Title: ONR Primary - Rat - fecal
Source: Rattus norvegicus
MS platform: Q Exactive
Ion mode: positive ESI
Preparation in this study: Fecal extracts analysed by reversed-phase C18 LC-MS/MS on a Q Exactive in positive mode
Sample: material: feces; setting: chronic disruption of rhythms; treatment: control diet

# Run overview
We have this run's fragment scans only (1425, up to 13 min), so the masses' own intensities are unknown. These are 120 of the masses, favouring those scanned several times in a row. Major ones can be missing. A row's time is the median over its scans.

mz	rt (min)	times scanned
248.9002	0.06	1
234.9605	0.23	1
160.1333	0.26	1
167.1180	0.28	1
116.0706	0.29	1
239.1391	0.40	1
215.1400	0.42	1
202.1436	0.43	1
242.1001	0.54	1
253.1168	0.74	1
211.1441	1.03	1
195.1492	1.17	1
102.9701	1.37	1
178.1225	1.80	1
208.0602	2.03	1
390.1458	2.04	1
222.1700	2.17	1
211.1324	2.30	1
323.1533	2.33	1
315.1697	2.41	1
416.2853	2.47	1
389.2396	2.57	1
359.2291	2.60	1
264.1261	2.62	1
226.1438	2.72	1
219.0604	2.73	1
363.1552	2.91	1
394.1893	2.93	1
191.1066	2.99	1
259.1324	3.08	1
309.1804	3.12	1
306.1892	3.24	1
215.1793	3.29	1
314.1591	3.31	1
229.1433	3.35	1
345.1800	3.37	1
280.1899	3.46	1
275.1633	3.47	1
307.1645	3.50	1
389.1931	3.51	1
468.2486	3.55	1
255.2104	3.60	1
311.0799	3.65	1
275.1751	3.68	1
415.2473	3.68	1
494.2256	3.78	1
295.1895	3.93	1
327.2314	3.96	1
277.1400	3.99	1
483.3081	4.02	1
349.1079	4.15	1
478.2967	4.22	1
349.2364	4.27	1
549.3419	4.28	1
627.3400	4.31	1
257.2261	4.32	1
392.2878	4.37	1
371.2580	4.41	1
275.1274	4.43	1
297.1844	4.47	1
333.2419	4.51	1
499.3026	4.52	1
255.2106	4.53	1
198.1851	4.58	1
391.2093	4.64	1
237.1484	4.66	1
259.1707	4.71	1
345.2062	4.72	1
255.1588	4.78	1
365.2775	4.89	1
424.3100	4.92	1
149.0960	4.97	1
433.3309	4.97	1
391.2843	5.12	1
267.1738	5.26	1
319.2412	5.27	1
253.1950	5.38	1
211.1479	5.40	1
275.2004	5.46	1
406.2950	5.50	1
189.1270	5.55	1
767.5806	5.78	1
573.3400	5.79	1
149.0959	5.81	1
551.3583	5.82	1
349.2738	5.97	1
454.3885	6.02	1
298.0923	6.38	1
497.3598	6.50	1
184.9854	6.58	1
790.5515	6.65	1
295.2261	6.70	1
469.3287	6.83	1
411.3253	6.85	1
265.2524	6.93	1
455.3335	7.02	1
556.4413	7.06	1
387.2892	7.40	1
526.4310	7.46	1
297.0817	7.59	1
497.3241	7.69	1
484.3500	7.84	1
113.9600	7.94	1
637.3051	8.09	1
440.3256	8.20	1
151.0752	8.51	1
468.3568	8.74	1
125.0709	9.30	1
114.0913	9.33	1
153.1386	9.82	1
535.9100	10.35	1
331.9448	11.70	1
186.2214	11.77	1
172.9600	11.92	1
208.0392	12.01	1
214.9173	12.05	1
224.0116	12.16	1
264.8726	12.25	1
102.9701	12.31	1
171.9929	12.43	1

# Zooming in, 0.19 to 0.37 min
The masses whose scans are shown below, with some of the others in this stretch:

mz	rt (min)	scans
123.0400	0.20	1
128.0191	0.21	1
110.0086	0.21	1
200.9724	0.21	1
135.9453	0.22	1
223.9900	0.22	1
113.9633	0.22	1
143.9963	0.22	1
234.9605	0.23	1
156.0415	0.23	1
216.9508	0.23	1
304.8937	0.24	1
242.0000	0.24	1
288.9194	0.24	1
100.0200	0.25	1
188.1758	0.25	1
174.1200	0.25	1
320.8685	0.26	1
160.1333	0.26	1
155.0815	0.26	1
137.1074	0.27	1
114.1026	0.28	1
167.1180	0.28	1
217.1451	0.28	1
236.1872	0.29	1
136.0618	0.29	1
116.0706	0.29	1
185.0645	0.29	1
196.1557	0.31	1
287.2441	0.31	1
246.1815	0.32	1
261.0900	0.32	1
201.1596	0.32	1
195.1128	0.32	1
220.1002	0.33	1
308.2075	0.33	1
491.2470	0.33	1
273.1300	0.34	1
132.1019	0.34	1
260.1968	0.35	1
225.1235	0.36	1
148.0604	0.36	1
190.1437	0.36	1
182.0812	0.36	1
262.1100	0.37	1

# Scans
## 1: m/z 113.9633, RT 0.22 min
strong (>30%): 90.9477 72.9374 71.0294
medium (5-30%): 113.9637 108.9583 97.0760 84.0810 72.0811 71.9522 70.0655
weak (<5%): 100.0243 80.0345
Likely iron adduct ion: FeC2H4NO+.

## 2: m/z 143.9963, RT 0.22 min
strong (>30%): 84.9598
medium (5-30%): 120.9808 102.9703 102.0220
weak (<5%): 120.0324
Likely inorganic or metal-containing ion.

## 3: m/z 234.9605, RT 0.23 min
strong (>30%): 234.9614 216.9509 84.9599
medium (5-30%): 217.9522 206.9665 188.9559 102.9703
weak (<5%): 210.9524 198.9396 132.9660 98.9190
Likely inorganic or metal-containing ion.

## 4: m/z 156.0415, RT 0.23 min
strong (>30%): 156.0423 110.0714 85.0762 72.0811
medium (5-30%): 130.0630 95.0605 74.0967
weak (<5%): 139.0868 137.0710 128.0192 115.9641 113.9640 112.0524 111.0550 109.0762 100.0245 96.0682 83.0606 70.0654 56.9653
Likely inorganic or metal-containing ion. A better scan would help confirm this.

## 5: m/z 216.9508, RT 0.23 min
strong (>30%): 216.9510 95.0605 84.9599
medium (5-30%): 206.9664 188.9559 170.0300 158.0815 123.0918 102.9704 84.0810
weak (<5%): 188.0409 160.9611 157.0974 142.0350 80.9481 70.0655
Likely inorganic or metal-containing ion. A better scan would help confirm this.

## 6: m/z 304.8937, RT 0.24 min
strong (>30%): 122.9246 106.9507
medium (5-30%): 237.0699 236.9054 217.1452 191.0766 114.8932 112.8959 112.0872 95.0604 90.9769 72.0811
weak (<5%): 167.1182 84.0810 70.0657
Likely inorganic or metal-containing ion.

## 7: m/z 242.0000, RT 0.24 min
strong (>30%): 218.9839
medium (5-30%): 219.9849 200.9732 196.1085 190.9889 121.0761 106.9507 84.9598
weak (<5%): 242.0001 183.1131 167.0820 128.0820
Likely inorganic or metal-containing ion.

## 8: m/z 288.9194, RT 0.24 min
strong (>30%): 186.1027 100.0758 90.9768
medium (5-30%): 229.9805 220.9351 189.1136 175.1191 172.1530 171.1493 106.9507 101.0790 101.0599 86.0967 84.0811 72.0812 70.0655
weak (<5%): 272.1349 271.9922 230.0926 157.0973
Likely inorganic or metal-containing ion. A better scan would help confirm this.

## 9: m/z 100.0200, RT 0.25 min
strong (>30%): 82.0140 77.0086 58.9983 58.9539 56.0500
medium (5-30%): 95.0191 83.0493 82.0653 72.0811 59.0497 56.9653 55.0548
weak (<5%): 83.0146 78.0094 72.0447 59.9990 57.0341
Unknown.

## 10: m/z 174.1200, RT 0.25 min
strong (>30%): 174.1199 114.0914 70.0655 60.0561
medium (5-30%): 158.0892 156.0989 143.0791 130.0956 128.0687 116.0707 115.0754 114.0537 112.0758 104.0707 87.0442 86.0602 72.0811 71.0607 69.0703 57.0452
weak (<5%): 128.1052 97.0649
Neutral losses: CH5N to 143.0791.

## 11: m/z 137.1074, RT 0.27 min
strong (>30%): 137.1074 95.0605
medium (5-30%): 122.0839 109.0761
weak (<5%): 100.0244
Likely formula C8H12N2 ([M+H]+, ion C8H13N2+).
Peak assignments:
- 95.0605 C5H7N2+ loss of C3H6
- 109.0761 C6H9N2+ loss of C2H4
- 122.0839 C7H10N2+•
- 137.1074 C8H13N2+ precursor
Ranked candidates for C8H12N2 [M+H]+:
- 2-Isopropyl-5-methylpyrazine, Cc1cnc(C(C)C)cn1 0.07
- 2-Methyl-3-propylpyrazine, CCCc1nccnc1C 0.05
- not listed 0.88

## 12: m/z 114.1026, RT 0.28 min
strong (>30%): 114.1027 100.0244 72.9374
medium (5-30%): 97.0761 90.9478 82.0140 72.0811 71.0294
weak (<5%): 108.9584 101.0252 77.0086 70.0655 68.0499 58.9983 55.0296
Likely formula C5H11N3 ([M+H]+, ion C5H12N3+).

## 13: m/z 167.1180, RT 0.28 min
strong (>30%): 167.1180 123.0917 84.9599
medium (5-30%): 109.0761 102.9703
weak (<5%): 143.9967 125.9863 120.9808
Ion formula probably C9H15N2O+. A better scan would help confirm this.

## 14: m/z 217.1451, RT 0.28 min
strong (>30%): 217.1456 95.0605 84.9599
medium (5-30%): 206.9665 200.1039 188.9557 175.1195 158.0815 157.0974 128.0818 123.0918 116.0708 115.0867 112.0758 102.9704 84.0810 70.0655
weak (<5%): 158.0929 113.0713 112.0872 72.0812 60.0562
Fragments with one fitting formula: 123.0918 C7H11N2+, 95.0605 C5H7N2+, 84.0810 C5H10N+, 70.0655 C4H8N+.

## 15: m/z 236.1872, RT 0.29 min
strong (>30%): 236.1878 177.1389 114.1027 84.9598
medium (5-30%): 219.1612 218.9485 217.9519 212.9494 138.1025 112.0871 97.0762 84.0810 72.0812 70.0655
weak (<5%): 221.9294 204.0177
Ion formula probably C12H22N5+.
Peak assignments:
- 70.0655 C4H8N+ loss of C8H14N4
- 72.0812 C4H10N+ loss of C8H12N4
- 84.0810 C5H10N+ loss of C7H12N4
- 97.0762 C5H9N2+ loss of C7H13N3
- 112.0871 C5H10N3+ loss of C7H12N2
- 114.1027 C5H12N3+ loss of C7H10N2
- 138.1025 C7H12N3+ loss of C5H10N2
- 177.1389 C11H17N2+ loss of CH5N3
- 219.1612 C12H19N4+ loss of NH3
- 236.1878 C12H22N5+ precursor

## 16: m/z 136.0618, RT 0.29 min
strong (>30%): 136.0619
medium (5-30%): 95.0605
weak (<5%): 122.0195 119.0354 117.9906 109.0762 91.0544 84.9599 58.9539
Composition C5H6N5+; not identified further.

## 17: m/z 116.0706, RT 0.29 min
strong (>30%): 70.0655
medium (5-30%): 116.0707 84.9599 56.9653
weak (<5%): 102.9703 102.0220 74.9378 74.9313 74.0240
[M+H]+ of C5H9NO2, probably Proline, O=C(O)C1CCCN1. Class: Carboxylic acids and derivatives. A better scan would help confirm this.
Peak assignments:
- 70.0655 C4H8N+ pyrrolinium (proline/pyrrolidine immonium)
- 116.0707 C5H10NO2+ precursor
Ranked candidates for C5H9NO2 [M+H]+:
- Proline, O=C(O)C1CCCN1 0.87
- not listed 0.13

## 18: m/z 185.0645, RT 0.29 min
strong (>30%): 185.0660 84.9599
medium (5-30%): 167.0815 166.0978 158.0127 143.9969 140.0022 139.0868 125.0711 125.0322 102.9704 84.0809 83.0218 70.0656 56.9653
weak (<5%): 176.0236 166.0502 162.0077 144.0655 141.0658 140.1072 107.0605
Not annotated.

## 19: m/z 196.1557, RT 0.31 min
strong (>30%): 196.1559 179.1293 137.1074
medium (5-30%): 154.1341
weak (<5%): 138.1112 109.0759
Likely formula C9H17N5 ([M+H]+, ion C9H18N5+).
Peak assignments:
- 137.1074 C8H13N2+ loss of CH5N3
- 154.1341 C8H16N3+ loss of CH2N2
- 179.1293 C9H15N4+ loss of NH3
- 196.1559 C9H18N5+ precursor

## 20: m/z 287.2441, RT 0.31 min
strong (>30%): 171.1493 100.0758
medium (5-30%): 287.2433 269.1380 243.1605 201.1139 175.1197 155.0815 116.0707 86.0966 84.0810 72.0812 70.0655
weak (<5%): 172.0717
[M+H]+ of C14H30N4O2, probably N1,N12-Diacetylspermine, CC(=O)NCCCNCCCCNCCCNC(C)=O. Class: Carboximidic acids and derivatives.
Peak assignments:
- 70.0655 C4H8N+
- 72.0812 C4H10N+
- 84.0810 C5H10N+
- 86.0966 C5H12N+
- 100.0758 C5H10NO+ loss of C9H21N3O
- 116.0707 C5H10NO2+ loss of C9H21N3
- 155.0815 C7H11N2O2+
- 171.1493 C9H19N2O+ loss of C5H12N2O
- 175.1197 C6H15N4O2+ loss of C8H16
- 287.2433 C14H31N4O2+ precursor
Ranked candidates for C14H30N4O2 [M+H]+:
- N1,N12-Diacetylspermine, CC(=O)NCCCNCCCCNCCCNC(C)=O 0.70
- not listed 0.30

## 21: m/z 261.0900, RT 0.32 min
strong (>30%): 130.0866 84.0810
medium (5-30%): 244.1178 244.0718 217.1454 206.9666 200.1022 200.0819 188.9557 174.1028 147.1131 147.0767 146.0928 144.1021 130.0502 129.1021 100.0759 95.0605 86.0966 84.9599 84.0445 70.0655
Fragments with one fitting formula: 174.1028 C10H12N3+, 147.1131 C6H15N2O2+, 147.0767 C5H11N2O3+, 144.1021 C7H14NO2+, 130.0866 C6H12NO2+, 130.0502 C5H8NO3+, 129.1021 C6H13N2O+, 100.0759 C5H10NO+, 95.0605 C5H7N2+, 86.0966 C5H12N+, 84.0810 C5H10N+, 84.0445 C4H6NO+, 70.0655 C4H8N+. Candidate ion formulas, none certain: C10H17N2O4S+ 0.26.

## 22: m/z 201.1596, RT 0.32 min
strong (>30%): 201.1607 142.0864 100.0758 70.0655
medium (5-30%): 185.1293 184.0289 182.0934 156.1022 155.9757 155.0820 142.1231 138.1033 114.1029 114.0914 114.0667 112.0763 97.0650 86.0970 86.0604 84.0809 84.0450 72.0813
Likely formula C10H20N2O2 ([M+H]+, ion C10H21N2O2+).
Peak assignments:
- 70.0655 C4H8N+ loss of C6H13NO2
- 72.0813 C4H10N+ loss of C6H11NO2
- 84.0450 C4H6NO+ loss of C6H15NO
- 84.0809 C5H10N+ loss of C5H11NO2
- 86.0604 C4H8NO+ loss of C6H13NO
- 86.0970 C5H12N+ loss of C5H9NO2
- 97.0650 C6H9O+ loss of C4H12N2O
- 100.0758 C5H10NO+ loss of C5H11NO
- 112.0763 C6H10NO+ loss of C4H11NO
- 114.0914 C6H12NO+ loss of C4H9NO
- 142.0864 C7H12NO2+ loss of C3H9N
- 142.1231 C8H16NO+ loss of C2H5NO
- 156.1022 C8H14NO2+ loss of C2H7N
- 185.1293 C9H17N2O2+ loss of CH4
- 201.1607 C10H21N2O2+ precursor

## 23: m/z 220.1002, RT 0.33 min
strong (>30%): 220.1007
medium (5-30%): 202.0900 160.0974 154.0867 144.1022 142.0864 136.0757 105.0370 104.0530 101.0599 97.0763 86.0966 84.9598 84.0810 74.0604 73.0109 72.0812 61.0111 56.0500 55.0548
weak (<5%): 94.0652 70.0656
Likely formula C9H17NO3S ([M+H]+, ion C9H18NO3S+). Class: Carboxylic acids and derivatives.
Peak assignments:
- 55.0548 C4H7+ loss of C5H11NO3S
- 56.0500 C3H6N+ loss of C6H12O3S
- 61.0111 C2H5S+ loss of C7H13NO3
- 70.0656 C4H8N+ loss of C5H10O3S
- 72.0812 C4H10N+ loss of C5H8O3S
- 73.0109 C3H5S+ loss of C6H13NO3
- 74.0604 C3H8NO+ loss of C6H10O2S
- 84.0810 C5H10N+ loss of C4H8O3S
- 86.0966 C5H12N+ loss of C4H6O3S
- 94.0652 C6H8N+
- 101.0599 C5H9O2+ loss of C4H9NOS
- 104.0530 C4H10NS+ loss of C5H8O3
- 105.0370 C4H9OS+ loss of C5H9NO2
- 136.0757 C8H10NO+
- 142.0864 C7H12NO2+ loss of C2H6OS
- 144.1022 C7H14NO2+ loss of C2H4OS
- 154.0867 C8H12NO2+
- 160.0974 C7H14NO3+ loss of C2H4S
- 202.0900 C9H16NO2S+ loss of H2O
- 220.1007 C9H18NO3S+ precursor

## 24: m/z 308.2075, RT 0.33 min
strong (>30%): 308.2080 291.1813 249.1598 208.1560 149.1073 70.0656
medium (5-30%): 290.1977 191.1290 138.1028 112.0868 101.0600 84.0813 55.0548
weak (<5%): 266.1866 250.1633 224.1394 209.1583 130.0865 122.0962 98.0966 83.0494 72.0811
Neutral losses: NH3 to 291.1813, H2O to 290.1977. Candidate ion formulas, none certain: C15H26N5O2+ 0.68. Top candidate: [M+H]+ of C15H25N5O2. Assuming C15H26N5O2+: assigned product ions: 291.1813 C15H23N4O2+, 290.1977 C15H24N5O+, 266.1866 C14H24N3O2+, 249.1598 C14H21N2O2+, 208.1560 C10H18N5+, 191.1290 C10H15N4+, 149.1073 C9H13N2+, 138.1028 C7H12N3+, 130.0865 C6H12NO2+, 122.0962 C8H12N+, 112.0868 C5H10N3+, 101.0600 C5H9O2+, 98.0966 C6H12N+, 84.0813 C5H10N+, 83.0494 C5H7O+, 72.0811 C4H10N+, 70.0656 C4H8N+, 55.0548 C4H7+.

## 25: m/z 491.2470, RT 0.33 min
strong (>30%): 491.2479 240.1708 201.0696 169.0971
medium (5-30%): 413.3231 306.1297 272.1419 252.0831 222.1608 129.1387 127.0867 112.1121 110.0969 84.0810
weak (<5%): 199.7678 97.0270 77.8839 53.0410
Fragments with one fitting formula: 169.0971 C8H13N2O2+, 129.1387 C7H17N2+, 127.0867 C6H11N2O+, 112.1121 C7H14N+, 110.0969 C7H12N+, 84.0810 C5H10N+.

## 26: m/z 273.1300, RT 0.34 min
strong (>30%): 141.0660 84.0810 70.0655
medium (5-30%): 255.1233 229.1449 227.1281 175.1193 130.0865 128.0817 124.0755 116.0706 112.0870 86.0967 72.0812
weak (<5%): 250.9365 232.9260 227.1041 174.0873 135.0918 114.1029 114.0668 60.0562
Candidate ion formulas, none certain: C9H17N6O4+ 0.73. Top candidate: [M+H]+ of C9H16N6O4. Assuming C9H17N6O4+: assigned ions: 175.1193 C6H15N4O2+, 174.0873 C6H12N3O3+, 141.0660 C6H9N2O2+, 130.0865 C6H12NO2+, 128.0817 C5H10N3O+, 116.0706 C5H10NO2+, 114.0668 C4H8N3O+, 112.0870 C5H10N3+, 86.0967 C5H12N+, 84.0810 C5H10N+, 72.0812 C4H10N+, 70.0655 C4H8N+.

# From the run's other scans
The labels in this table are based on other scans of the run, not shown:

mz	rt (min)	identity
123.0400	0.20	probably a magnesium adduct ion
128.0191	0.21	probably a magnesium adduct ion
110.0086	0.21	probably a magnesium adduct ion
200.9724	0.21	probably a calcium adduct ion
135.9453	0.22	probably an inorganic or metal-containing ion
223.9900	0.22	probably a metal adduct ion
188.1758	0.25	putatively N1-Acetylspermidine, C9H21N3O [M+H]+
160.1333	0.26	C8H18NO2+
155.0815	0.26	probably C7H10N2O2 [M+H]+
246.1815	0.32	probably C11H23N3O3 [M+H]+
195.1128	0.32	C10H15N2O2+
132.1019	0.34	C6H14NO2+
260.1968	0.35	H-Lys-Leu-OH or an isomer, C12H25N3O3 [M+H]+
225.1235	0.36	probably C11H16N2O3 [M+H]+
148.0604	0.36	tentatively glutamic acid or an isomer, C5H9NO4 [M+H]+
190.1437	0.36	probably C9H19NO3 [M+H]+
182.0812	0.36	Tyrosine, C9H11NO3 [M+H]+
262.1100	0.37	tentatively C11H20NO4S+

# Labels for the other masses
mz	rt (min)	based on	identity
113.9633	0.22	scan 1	probably an iron adduct ion
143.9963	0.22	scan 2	probably an inorganic or metal-containing ion
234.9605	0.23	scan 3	probably an inorganic or metal-containing ion
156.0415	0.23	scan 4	probably an inorganic or metal-containing ion
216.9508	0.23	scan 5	probably an inorganic or metal-containing ion
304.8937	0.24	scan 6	probably an inorganic or metal-containing ion
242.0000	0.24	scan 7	probably an inorganic or metal-containing ion
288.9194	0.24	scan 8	probably an inorganic or metal-containing ion
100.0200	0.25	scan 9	no label
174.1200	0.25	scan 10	no label
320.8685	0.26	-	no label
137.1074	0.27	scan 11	probably C8H12N2 [M+H]+
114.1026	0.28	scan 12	probably C5H11N3 [M+H]+
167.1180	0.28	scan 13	tentatively C9H15N2O+
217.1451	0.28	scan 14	no label
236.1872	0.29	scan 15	tentatively C12H22N5+
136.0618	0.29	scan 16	probably C5H6N5+
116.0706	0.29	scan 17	likely Proline, C5H9NO2 [M+H]+
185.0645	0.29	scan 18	no label
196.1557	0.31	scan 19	probably C9H17N5 [M+H]+
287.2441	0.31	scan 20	likely N1,N12-Diacetylspermine, C14H30N4O2 [M+H]+
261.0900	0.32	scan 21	no label
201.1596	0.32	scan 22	probably C10H20N2O2 [M+H]+
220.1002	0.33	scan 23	probably C9H17NO3S [M+H]+
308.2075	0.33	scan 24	no label
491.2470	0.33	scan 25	no label
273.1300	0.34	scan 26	no label